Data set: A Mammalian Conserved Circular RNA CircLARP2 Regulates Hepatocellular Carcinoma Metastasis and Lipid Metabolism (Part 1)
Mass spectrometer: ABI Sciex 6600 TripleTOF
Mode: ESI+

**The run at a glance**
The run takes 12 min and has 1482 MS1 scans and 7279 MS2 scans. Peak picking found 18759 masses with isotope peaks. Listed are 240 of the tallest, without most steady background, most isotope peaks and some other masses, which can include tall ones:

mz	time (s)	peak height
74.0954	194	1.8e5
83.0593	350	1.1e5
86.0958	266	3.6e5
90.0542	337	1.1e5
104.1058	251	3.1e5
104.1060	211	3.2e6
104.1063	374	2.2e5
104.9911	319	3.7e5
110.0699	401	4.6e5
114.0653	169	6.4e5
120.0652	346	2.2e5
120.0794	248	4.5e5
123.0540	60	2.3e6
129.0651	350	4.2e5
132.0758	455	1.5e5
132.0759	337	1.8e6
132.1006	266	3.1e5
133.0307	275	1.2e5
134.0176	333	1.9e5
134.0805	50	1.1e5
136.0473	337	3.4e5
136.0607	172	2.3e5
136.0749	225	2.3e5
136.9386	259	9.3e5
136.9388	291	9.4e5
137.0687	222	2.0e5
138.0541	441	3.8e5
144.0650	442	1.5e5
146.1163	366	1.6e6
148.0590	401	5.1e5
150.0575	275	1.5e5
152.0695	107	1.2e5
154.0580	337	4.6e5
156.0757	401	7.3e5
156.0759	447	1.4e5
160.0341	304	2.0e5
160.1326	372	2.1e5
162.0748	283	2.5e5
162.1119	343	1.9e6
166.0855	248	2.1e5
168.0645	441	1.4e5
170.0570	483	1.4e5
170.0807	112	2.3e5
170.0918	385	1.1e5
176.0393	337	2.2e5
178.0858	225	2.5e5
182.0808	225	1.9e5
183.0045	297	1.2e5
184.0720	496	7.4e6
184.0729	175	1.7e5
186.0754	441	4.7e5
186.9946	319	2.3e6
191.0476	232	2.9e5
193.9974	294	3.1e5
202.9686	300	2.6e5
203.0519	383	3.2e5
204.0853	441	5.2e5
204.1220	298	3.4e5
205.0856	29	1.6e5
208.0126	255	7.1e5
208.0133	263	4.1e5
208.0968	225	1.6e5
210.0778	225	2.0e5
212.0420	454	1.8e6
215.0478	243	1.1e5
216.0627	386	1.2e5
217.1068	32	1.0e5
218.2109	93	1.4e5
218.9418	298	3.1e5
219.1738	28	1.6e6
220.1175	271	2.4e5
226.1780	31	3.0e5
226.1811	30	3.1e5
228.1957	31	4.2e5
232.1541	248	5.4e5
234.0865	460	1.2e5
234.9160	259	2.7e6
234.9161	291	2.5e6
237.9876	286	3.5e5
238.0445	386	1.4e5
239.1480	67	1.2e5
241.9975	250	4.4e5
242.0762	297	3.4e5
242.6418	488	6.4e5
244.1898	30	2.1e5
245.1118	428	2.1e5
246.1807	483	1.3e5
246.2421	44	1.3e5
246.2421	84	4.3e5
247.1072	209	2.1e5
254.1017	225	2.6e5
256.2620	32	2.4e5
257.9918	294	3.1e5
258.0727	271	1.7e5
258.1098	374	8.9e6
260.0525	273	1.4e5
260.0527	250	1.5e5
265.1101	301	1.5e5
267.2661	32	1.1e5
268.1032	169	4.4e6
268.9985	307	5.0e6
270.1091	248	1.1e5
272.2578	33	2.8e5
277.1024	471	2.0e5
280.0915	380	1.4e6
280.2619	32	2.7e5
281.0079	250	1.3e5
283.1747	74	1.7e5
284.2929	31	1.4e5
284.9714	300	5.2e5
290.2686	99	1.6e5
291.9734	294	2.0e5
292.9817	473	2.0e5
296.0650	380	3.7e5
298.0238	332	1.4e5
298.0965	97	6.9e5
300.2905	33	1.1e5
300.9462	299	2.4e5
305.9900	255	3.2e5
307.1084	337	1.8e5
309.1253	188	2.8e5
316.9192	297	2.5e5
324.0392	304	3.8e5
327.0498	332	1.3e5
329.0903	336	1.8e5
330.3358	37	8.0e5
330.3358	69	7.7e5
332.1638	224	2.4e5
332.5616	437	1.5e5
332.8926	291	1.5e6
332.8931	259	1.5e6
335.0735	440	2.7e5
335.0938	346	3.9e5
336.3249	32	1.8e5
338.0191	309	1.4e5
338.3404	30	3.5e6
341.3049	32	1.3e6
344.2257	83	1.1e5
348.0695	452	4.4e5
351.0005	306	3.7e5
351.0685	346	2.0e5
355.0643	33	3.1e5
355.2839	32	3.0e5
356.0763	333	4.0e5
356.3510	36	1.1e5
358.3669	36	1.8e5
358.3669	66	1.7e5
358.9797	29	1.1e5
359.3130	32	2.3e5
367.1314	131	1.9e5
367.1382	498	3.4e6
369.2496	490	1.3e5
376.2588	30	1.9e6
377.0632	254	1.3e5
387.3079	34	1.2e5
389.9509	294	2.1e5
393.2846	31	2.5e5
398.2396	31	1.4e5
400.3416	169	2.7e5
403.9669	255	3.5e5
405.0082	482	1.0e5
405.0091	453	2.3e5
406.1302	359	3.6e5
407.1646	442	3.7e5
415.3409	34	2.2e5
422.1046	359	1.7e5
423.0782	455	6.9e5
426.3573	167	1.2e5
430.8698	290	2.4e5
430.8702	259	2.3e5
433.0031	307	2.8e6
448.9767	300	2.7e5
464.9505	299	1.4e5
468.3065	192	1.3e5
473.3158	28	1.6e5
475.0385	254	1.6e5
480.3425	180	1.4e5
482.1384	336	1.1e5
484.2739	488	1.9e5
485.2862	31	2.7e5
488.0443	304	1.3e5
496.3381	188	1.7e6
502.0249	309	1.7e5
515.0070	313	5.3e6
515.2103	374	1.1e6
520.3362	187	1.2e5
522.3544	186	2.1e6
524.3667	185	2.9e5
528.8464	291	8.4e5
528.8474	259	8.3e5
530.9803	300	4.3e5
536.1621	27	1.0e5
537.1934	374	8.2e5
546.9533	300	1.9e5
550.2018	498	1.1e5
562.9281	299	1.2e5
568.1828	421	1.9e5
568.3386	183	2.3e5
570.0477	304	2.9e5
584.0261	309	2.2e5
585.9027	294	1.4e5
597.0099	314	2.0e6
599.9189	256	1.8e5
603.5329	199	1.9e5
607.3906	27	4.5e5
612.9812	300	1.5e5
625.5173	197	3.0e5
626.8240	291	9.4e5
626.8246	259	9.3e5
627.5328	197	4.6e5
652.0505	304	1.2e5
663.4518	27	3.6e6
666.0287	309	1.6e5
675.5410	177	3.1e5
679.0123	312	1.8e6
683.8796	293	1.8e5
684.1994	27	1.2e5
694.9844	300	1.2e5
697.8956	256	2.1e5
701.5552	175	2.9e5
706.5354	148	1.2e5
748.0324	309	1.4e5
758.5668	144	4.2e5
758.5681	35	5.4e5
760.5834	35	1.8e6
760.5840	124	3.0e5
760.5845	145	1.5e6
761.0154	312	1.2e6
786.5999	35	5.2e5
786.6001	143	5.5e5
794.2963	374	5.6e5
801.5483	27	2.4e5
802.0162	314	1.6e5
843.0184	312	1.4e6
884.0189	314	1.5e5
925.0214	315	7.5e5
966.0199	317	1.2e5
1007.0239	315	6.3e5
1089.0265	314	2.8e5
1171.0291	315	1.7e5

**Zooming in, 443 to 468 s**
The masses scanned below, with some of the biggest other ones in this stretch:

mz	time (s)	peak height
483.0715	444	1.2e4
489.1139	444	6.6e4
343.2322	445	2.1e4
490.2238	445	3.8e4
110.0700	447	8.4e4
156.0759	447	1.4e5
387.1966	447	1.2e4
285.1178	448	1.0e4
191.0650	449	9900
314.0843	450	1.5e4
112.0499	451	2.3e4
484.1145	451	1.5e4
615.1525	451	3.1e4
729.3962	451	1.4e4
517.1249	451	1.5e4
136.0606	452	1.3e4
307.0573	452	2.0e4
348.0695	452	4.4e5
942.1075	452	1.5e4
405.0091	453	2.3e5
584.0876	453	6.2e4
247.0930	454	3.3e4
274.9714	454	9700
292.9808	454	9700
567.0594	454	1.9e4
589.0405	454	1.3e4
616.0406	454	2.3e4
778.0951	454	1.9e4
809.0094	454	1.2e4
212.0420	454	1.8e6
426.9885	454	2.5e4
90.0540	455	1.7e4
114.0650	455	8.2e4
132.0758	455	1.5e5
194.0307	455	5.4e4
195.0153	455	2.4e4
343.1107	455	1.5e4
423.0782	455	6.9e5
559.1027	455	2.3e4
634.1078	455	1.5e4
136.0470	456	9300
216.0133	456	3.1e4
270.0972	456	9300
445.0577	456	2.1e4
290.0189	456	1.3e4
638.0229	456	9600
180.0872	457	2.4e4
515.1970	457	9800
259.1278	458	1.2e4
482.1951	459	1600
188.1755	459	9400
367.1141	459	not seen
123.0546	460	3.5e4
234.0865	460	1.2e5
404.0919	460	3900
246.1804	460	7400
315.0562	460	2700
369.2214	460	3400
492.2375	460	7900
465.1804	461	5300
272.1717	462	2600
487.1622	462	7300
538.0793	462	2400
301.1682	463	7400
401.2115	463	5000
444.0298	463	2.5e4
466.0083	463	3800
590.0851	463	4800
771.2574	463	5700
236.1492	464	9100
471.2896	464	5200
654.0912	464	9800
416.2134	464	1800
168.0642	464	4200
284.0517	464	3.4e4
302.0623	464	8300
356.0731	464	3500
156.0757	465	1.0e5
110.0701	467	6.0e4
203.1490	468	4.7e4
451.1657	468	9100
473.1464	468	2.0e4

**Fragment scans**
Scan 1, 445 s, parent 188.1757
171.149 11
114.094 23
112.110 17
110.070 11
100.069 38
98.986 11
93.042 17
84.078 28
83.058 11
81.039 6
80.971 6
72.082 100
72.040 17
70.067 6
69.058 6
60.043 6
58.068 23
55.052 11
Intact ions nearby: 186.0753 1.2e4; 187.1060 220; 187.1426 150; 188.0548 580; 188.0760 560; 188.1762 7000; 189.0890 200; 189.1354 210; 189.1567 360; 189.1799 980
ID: Tentatively N8-Acetylspermidine, CC(=O)NCCCCNCCCN or a related isomer (C9H21N3O, [M+H]+). Much of the strong signal is not assigned to this ion.

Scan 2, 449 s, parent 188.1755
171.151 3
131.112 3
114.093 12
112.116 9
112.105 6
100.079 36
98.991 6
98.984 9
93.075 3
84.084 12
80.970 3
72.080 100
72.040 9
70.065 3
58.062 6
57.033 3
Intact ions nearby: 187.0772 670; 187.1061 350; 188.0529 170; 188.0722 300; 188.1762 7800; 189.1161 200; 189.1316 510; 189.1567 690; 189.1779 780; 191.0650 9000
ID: Likely N1-Acetylspermidine, CC(=O)NCCCNCCCCN (C9H21N3O, [M+H]+). Confidence 0.83. Class: Carboximidic acids and derivatives. This scan alone may not settle the call.
Annotated peaks: 72.080 C4H10N+ (piece *CCCCN)
Possible structures for C9H21N3O [M+H]+ (probability): N1-Acetylspermidine, CC(=O)NCCCNCCCCN (0.83); other (0.17)

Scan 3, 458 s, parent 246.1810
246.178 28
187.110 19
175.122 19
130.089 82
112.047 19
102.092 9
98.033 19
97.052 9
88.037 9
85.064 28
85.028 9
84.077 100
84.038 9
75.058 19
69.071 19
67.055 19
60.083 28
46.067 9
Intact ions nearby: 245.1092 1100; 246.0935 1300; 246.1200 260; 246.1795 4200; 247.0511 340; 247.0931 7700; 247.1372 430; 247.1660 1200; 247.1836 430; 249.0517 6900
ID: The ion is C11H24N3O3+. This scan alone may not settle the call.

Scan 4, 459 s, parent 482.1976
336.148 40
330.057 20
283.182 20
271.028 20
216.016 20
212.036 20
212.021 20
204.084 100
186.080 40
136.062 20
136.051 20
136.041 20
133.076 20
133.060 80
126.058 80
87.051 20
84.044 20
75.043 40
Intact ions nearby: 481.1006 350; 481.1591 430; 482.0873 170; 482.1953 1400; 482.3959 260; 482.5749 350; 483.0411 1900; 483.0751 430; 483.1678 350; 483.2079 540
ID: C18H32N3O12+; most likely C18H31N3O12 as [M+H]+. No structure assigned. This scan alone may not settle the call. Confidence 0.91.
Annotated peaks: 75.043 C3H7O2+; 84.044 C4H6NO+; 133.060 C4H9N2O3+; 133.076 C8H9N2+; 136.051 C6H6N3O+
Possible structures for C18H31N3O12 [M+H]+ (probability): CC(=O)NC1C(NC(=O)CC(N)C(=O)O)OC(COC2OC(C)C(O)C(O)C2O)C(O)C1O (0.30); CC(=O)NC1C(O)C(O)C(CO)OC1N(C(CC(N)=O)C(=O)O)C1OC(C)C(O)C(O)C1O (0.03); other (0.67)

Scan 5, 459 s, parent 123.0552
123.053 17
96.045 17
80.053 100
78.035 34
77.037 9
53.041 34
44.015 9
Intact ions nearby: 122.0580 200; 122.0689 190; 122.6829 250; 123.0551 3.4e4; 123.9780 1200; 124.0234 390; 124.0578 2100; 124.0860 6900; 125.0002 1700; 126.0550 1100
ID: The ion is C6H7N2O+. This scan alone may not settle the call. Much of the strong signal is not assigned to this ion.

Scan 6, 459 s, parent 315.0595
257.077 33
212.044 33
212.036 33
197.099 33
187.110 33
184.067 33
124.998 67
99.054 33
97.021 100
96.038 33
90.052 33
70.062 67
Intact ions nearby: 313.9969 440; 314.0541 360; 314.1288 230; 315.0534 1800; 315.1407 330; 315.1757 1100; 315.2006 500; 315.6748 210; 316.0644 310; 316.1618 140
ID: The ion is C8H16N2O9P+. This scan alone may not settle the call.

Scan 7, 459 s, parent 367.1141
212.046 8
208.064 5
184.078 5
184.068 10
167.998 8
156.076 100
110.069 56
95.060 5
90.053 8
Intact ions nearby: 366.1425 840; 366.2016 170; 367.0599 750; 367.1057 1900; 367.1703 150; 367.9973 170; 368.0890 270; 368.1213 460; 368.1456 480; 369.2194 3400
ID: By mass alone: 95.060 C5H7N2+, 90.053 C3H8NO2+. No formula scored well. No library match.

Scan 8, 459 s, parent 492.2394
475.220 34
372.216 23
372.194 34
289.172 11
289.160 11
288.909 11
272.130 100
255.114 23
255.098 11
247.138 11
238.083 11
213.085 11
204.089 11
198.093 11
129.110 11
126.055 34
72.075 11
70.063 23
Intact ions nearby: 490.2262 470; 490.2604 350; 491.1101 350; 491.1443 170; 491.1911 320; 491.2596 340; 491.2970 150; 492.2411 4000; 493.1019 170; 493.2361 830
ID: Neutral losses: C8H13NO5 to 289.160. No formula scored well. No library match.

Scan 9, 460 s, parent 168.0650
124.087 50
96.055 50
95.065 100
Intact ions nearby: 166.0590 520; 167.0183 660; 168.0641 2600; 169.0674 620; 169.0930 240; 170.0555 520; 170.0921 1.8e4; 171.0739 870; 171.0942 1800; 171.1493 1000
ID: Tentative composition C8H10NO3+. Much of the strong signal is not assigned to this ion.

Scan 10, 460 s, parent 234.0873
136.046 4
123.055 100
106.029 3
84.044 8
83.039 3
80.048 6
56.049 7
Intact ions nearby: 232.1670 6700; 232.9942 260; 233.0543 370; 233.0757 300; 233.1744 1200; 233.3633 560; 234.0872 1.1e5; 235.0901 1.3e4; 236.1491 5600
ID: Best formula C11H11N3O3 as [M+H]+; not identified further.
Annotated peaks: 56.049 C3H6N+; 80.048 C5H6N+; 84.044 C4H6NO+; 123.055 C6H7N2O+

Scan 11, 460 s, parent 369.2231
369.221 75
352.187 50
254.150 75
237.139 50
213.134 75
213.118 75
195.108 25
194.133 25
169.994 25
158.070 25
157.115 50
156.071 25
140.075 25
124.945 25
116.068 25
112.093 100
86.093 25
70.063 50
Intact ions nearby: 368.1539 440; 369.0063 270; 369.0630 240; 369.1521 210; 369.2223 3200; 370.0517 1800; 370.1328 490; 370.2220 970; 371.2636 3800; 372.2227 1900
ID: Tentative composition C16H29N6O4+. This scan alone may not settle the call.

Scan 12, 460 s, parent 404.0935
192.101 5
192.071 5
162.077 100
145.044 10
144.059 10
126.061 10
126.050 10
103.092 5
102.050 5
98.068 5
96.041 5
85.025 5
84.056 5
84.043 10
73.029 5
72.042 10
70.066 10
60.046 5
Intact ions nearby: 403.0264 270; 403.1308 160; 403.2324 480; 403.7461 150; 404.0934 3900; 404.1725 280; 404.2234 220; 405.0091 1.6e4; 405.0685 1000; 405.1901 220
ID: Tentatively 6-(alpha-glucosaminyl)-1D-myo-inositol 1,2-cyclic phosphate, NC1C(OC2C(O)C(O)C(O)C3OP(=O)(O)OC23)OC(CO)C(O)C1O (C12H22NO12P, [M+H]+). Confidence 0.59.
Annotated peaks: 70.066 C4H8N+; 73.029 C3H5O2+; 84.043 C4H6NO+; 162.077 C6H12NO4+; 192.101 C11H14NO2+
Possible structures for C12H22NO12P [M+H]+ (probability): 6-(alpha-glucosaminyl)-1D-myo-inositol 1,2-cyclic phosphate, NC1C(OC2C(O)C(O)C(O)C3OP(=O)(O)OC23)OC(CO)C(O)C1O (0.59); other (0.41)

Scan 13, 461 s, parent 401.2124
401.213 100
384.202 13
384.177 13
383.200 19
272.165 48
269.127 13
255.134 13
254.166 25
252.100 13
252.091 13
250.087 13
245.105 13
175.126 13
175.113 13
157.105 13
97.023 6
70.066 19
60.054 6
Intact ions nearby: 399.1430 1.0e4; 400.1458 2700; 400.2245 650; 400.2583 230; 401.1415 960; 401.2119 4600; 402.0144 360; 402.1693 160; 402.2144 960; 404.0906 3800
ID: Neutral losses: H2O to 383.200. By mass alone: 70.066 C4H8N+. Often a marker: 70.066 (proline immonium); isomers are possible. No formula scored well. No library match.

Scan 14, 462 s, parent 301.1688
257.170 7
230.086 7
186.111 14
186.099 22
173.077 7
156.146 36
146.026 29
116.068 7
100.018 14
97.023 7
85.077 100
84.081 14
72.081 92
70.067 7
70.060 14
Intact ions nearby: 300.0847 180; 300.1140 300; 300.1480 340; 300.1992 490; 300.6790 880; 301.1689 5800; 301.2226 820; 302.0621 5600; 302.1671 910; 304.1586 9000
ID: By mass alone: 85.077 C4H9N2+, 84.081 C5H10N+, 72.081 C4H10N+. No formula scored well. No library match.

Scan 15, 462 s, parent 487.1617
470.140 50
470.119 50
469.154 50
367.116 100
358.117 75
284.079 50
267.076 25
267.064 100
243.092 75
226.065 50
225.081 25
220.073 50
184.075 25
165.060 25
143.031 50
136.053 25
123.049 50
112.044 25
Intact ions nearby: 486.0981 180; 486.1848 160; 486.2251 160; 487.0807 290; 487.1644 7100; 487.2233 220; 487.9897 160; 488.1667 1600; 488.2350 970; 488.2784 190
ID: Tentative composition C17H28N4NaO11+. This ion alone may not settle the call. Confidence 0.68.
Annotated peaks: 225.081 C5H13N4O6+; 367.116 C16H19N2O8+; 469.154 C17H26N4NaO10+; 470.140 C17H25N3NaO11+

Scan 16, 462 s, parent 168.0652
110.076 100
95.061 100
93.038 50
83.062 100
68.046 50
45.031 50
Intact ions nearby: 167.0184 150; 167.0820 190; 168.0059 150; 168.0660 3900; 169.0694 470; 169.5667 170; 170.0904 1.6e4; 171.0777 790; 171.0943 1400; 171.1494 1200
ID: Tentative composition C8H10NO3+. This scan alone may not settle the call. Much of the strong signal is not assigned to this ion.

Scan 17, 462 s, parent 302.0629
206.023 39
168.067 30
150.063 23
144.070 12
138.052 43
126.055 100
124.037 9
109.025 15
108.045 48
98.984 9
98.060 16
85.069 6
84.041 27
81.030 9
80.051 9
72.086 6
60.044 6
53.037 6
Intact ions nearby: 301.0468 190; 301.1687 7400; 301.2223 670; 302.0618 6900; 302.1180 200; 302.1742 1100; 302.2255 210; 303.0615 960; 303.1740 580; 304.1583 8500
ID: Tentatively N-Acetyl-D-Glucosamine 6-Phosphate, CC(=O)NC1C(O)OC(COP(=O)(O)O)C(O)C1O (C8H16NO9P, [M+H]+). Confidence 0.69.
Annotated peaks: 53.037 C4H5+; 60.044 C2H6NO+; 80.051 C5H6N+; 98.060 C5H8NO+; 98.984 H4O4P+; 108.045 C6H6NO+; 126.055 C6H8NO2+; 206.023 C6H9NO5P+
Possible structures for C8H16NO9P [M+H]+ (probability): N-Acetyl-D-Glucosamine 6-Phosphate, CC(=O)NC1C(O)OC(COP(=O)(O)O)C(O)C1O (0.69); CC(=O)NC(C=O)C(O)C(O)C(O)COP(=O)(O)O (0.03); other (0.28)

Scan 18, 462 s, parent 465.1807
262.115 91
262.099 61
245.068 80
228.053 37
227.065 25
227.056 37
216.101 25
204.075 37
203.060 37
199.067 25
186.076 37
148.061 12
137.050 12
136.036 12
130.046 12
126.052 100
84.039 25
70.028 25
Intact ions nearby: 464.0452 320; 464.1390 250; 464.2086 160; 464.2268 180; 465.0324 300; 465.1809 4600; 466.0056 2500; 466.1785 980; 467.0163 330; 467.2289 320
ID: C17H29N4O11+; most likely C17H28N4O11 as [M+H]+. No structure assigned. This scan alone may not settle the call. Confidence 0.91.
Annotated peaks: 70.028 C3H4NO+; 148.061 C5H10NO4+; 186.076 C8H12NO4+; 216.101 C13H14NO2+; 227.065 C9H11N2O5+

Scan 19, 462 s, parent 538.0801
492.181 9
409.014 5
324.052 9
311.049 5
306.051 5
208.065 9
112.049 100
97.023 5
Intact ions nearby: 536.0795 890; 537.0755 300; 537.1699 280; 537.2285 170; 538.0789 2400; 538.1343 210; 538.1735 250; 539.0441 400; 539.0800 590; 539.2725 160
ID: Tentative formulas, best first: C30H15F3N3O2S+ 0.17. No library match.

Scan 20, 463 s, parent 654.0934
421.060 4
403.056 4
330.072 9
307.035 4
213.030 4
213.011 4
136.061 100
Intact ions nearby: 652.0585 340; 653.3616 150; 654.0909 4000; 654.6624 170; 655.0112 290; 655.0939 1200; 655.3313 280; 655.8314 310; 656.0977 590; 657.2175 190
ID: C19H26N7O15P2+; most likely C19H25N7O15P2 as [M+H]+. No structure assigned. Confidence 0.76.
Possible structures for C19H25N7O15P2 [M+H]+ (probability): Nc1ncnc2c1ncn2C1OC(CO)C(OP(=O)(O)OCC2OC(n3ccc(=O)[nH]c3=O)C(O)C2OP(=O)(O)O)C1O (0.05); Nc1ncnc2c1ncn2C1OC(COP(=O)(O)O)C(OP(=O)(O)OCC2OC(n3ccc(=O)[nH]c3=O)C(O)C2O)C1O (0.05); other (0.90)

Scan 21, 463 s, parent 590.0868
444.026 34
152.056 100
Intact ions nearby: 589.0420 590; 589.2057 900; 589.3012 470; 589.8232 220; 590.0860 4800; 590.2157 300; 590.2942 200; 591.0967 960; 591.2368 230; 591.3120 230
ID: Tentatively GDP-L-fucose, CC1OC(OP(=O)(O)OP(=O)(O)OCC2OC(n3cnc4c(=O)[nH]c(N)nc43)C(O)C2O)C(O)C(O)C1O or a related isomer (C16H25N5O15P2, [M+H]+). Confidence 0.53.

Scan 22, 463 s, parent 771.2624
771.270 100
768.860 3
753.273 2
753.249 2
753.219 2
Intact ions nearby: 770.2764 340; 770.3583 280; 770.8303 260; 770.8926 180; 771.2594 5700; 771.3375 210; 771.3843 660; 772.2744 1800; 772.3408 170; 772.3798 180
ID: Tentative composition C28H48N2NaO21+. This ion alone may not settle the call.

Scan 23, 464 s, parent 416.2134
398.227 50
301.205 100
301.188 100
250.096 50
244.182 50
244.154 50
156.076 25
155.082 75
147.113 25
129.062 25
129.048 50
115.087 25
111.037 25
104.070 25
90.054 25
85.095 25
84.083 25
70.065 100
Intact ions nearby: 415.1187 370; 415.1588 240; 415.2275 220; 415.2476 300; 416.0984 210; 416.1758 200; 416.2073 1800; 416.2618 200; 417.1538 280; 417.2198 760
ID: By mass alone: 115.087 C5H11N2O+, 104.070 C4H10NO2+, 90.054 C3H8NO2+, 70.065 C4H8N+. Often a marker: 70.065 (proline immonium); isomers are possible. No formula scored well. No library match.

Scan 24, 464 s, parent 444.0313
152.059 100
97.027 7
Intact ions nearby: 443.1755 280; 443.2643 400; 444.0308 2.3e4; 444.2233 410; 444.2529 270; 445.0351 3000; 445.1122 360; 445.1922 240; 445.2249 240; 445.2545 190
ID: Tentative composition C10H16N5O11P2+. Confidence 0.73.
Possible structures for C10H15N5O11P2 [M+H]+ (probability): Guanosine diphosphate, Nc1nc(=O)c2ncn(C3OC(COP(=O)(O)OP(=O)(O)O)C(O)C3O)c2[nH]1 (0.21); other (0.79)

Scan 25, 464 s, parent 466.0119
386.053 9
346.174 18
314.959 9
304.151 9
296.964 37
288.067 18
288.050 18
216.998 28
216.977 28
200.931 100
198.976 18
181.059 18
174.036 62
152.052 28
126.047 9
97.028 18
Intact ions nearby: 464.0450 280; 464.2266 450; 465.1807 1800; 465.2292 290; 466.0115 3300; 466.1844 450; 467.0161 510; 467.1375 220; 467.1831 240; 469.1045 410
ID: Tentative composition C10H15N5NaO11P2+. This scan alone may not settle the call.

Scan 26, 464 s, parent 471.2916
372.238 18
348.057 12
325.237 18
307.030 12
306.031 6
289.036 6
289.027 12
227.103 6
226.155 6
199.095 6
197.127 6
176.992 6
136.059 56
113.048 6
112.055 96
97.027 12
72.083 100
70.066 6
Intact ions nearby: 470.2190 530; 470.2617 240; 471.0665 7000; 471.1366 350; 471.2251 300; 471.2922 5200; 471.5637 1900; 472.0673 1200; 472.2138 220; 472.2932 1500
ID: By mass alone: 70.066 C4H8N+. No formula scored well. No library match. The spectrum may be mixed.

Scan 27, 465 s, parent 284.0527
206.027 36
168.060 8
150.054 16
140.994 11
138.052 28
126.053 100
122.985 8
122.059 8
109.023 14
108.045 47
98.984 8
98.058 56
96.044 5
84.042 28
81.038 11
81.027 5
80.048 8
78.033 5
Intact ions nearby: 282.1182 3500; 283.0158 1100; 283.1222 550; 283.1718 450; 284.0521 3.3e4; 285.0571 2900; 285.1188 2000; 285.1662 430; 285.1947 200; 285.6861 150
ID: Tentative composition C8H15NO8P+. Confidence 0.82.
Annotated peaks: 78.033 C5H4N+; 80.048 C5H6N+; 96.044 C5H6NO+; 98.984 H4O4P+; 108.045 C6H6NO+; 122.059 C7H8NO+; 122.985 C2H4O4P+; 126.053 C6H8NO2+; 140.994 C2H6O5P+; 150.054 C8H8NO2+

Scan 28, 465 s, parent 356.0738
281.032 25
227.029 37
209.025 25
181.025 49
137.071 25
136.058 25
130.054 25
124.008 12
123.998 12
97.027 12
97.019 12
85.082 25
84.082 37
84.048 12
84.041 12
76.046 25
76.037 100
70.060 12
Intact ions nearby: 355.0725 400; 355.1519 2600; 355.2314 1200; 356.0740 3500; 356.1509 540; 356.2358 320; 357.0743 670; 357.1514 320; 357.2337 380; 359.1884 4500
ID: Tentative composition C10H18N3O9S+. Confidence 0.58.
Annotated peaks: 84.082 C5H10N+; 137.071 C7H9N2O+; 181.025 C7H5N2O4+; 227.029 C8H7N2O6+; 281.032 C9H13O8S+

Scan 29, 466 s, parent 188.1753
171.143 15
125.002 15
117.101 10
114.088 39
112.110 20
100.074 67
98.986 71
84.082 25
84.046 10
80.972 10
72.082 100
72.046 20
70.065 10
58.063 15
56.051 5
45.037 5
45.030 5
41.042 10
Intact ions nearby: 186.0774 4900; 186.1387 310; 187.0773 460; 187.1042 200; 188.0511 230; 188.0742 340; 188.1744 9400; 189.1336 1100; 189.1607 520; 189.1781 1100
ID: C9H22N3O+; most likely C9H21N3O as [M+H]+. No structure assigned. Much of the strong signal is not assigned to this ion.

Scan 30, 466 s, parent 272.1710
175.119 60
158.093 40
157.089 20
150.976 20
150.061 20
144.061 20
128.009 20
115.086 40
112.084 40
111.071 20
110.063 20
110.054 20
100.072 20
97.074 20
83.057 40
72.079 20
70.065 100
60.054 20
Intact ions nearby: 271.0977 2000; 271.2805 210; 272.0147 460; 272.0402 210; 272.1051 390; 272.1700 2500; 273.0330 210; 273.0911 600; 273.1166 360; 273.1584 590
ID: The ion is C11H22N5O3+. This scan alone may not settle the call.

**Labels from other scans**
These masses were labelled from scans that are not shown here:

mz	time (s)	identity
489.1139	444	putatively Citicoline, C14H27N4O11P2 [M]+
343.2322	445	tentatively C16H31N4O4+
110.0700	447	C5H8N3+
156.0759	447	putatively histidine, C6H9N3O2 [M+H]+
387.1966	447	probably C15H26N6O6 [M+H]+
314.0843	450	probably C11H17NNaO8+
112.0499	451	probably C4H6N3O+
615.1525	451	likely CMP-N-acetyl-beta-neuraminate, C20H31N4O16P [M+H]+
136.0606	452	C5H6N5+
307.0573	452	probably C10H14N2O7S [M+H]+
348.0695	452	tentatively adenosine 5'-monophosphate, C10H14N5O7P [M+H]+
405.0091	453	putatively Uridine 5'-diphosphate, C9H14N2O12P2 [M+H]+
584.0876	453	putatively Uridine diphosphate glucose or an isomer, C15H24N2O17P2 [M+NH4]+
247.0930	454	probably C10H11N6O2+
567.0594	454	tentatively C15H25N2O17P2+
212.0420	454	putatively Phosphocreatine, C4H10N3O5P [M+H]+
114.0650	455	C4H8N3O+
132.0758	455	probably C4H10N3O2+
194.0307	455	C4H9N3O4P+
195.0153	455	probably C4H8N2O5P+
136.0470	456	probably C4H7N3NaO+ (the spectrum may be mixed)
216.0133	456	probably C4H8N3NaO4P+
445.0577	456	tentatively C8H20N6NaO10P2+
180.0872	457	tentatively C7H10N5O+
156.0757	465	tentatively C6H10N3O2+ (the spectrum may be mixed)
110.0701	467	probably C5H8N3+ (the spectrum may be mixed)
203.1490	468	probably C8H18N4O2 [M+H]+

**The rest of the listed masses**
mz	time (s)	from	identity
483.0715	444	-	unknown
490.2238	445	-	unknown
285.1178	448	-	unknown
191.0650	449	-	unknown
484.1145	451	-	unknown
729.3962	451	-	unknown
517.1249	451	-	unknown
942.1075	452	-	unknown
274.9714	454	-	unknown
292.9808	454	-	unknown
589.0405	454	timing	probably [M+Na]+ of the molecule that gives 584.0876 (putatively Uridine diphosphate glucose or an isomer)
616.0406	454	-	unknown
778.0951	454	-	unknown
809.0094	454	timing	probably [2M+H]+ of the molecule that gives 405.0091 (putatively Uridine 5'-diphosphate)
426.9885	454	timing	probably [M+Na]+ of the molecule that gives 405.0091 (putatively Uridine 5'-diphosphate)
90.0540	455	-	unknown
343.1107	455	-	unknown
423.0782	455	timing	probably [2M+H]+ of the molecule that gives 212.0420 (putatively Phosphocreatine)
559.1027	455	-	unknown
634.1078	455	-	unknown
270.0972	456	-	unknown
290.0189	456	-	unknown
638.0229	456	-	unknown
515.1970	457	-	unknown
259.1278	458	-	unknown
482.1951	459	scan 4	probably C18H31N3O12 [M+H]+
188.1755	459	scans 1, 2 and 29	likely N1-Acetylspermidine, C9H21N3O [M+H]+
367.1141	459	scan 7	unknown
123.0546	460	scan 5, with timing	C6H7N2O+, probably an in-source fragment of the molecule that gives 234.0865 (C11H11N3O3)
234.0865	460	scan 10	probably C11H11N3O3 [M+H]+
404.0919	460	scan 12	tentatively 6-(alpha-glucosaminyl)-1D-myo-inositol 1,2-cyclic phosphate, C12H22NO12P [M+H]+
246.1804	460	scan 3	probably C11H24N3O3+
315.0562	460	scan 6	probably C8H16N2O9P+
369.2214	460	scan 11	tentatively C16H29N6O4+
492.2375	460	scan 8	unknown
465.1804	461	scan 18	probably C17H28N4O11 [M+H]+
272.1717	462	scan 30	probably C11H22N5O3+
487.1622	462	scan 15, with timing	probably [M+Na]+ of the molecule that gives 465.1804 (C17H28N4O11)
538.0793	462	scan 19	unknown
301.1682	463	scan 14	unknown
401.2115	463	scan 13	unknown
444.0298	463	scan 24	tentatively C10H16N5O11P2+
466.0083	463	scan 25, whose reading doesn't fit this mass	unknown
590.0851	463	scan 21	tentatively GDP-L-fucose or an isomer, C16H25N5O15P2 [M+H]+
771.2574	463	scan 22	tentatively C28H48N2NaO21+
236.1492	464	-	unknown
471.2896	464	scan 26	unknown
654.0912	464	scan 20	probably C19H25N7O15P2 [M+H]+
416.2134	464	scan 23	unknown
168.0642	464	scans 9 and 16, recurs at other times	tentatively C8H10NO3+ (the spectrum may be mixed) (perhaps background, or a peak's tail)
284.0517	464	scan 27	tentatively C8H15NO8P+
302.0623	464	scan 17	tentatively N-Acetyl-D-Glucosamine 6-Phosphate, C8H16NO9P [M+H]+
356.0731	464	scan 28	tentatively C10H18N3O9S+
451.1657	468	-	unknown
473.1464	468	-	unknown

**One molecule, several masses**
- At 453 s, 3 masses probably come from one molecule, putatively Uridine 5'-diphosphate (C9H14N2O12P2): 405.0091 [M+H]+, 426.9885 [M+Na]+ and 809.0094 [2M+H]+.
- At 453 s, 2 masses probably come from one molecule, putatively Uridine diphosphate glucose or an isomer (C15H24N2O17P2): 584.0876 [M+NH4]+ and 589.0405 [M+Na]+.
- At 454 s, 2 masses probably come from one molecule, putatively Phosphocreatine (C4H10N3O5P): 212.0420 [M+H]+ and 423.0782 [2M+H]+.
- At 460 s, 2 masses probably come from one molecule, C11H11N3O3: 234.0865 [M+H]+ and 123.0546 fragment.
- At 461 s, 2 masses probably come from one molecule, C17H28N4O11: 465.1804 [M+H]+ and 487.1622 [M+Na]+.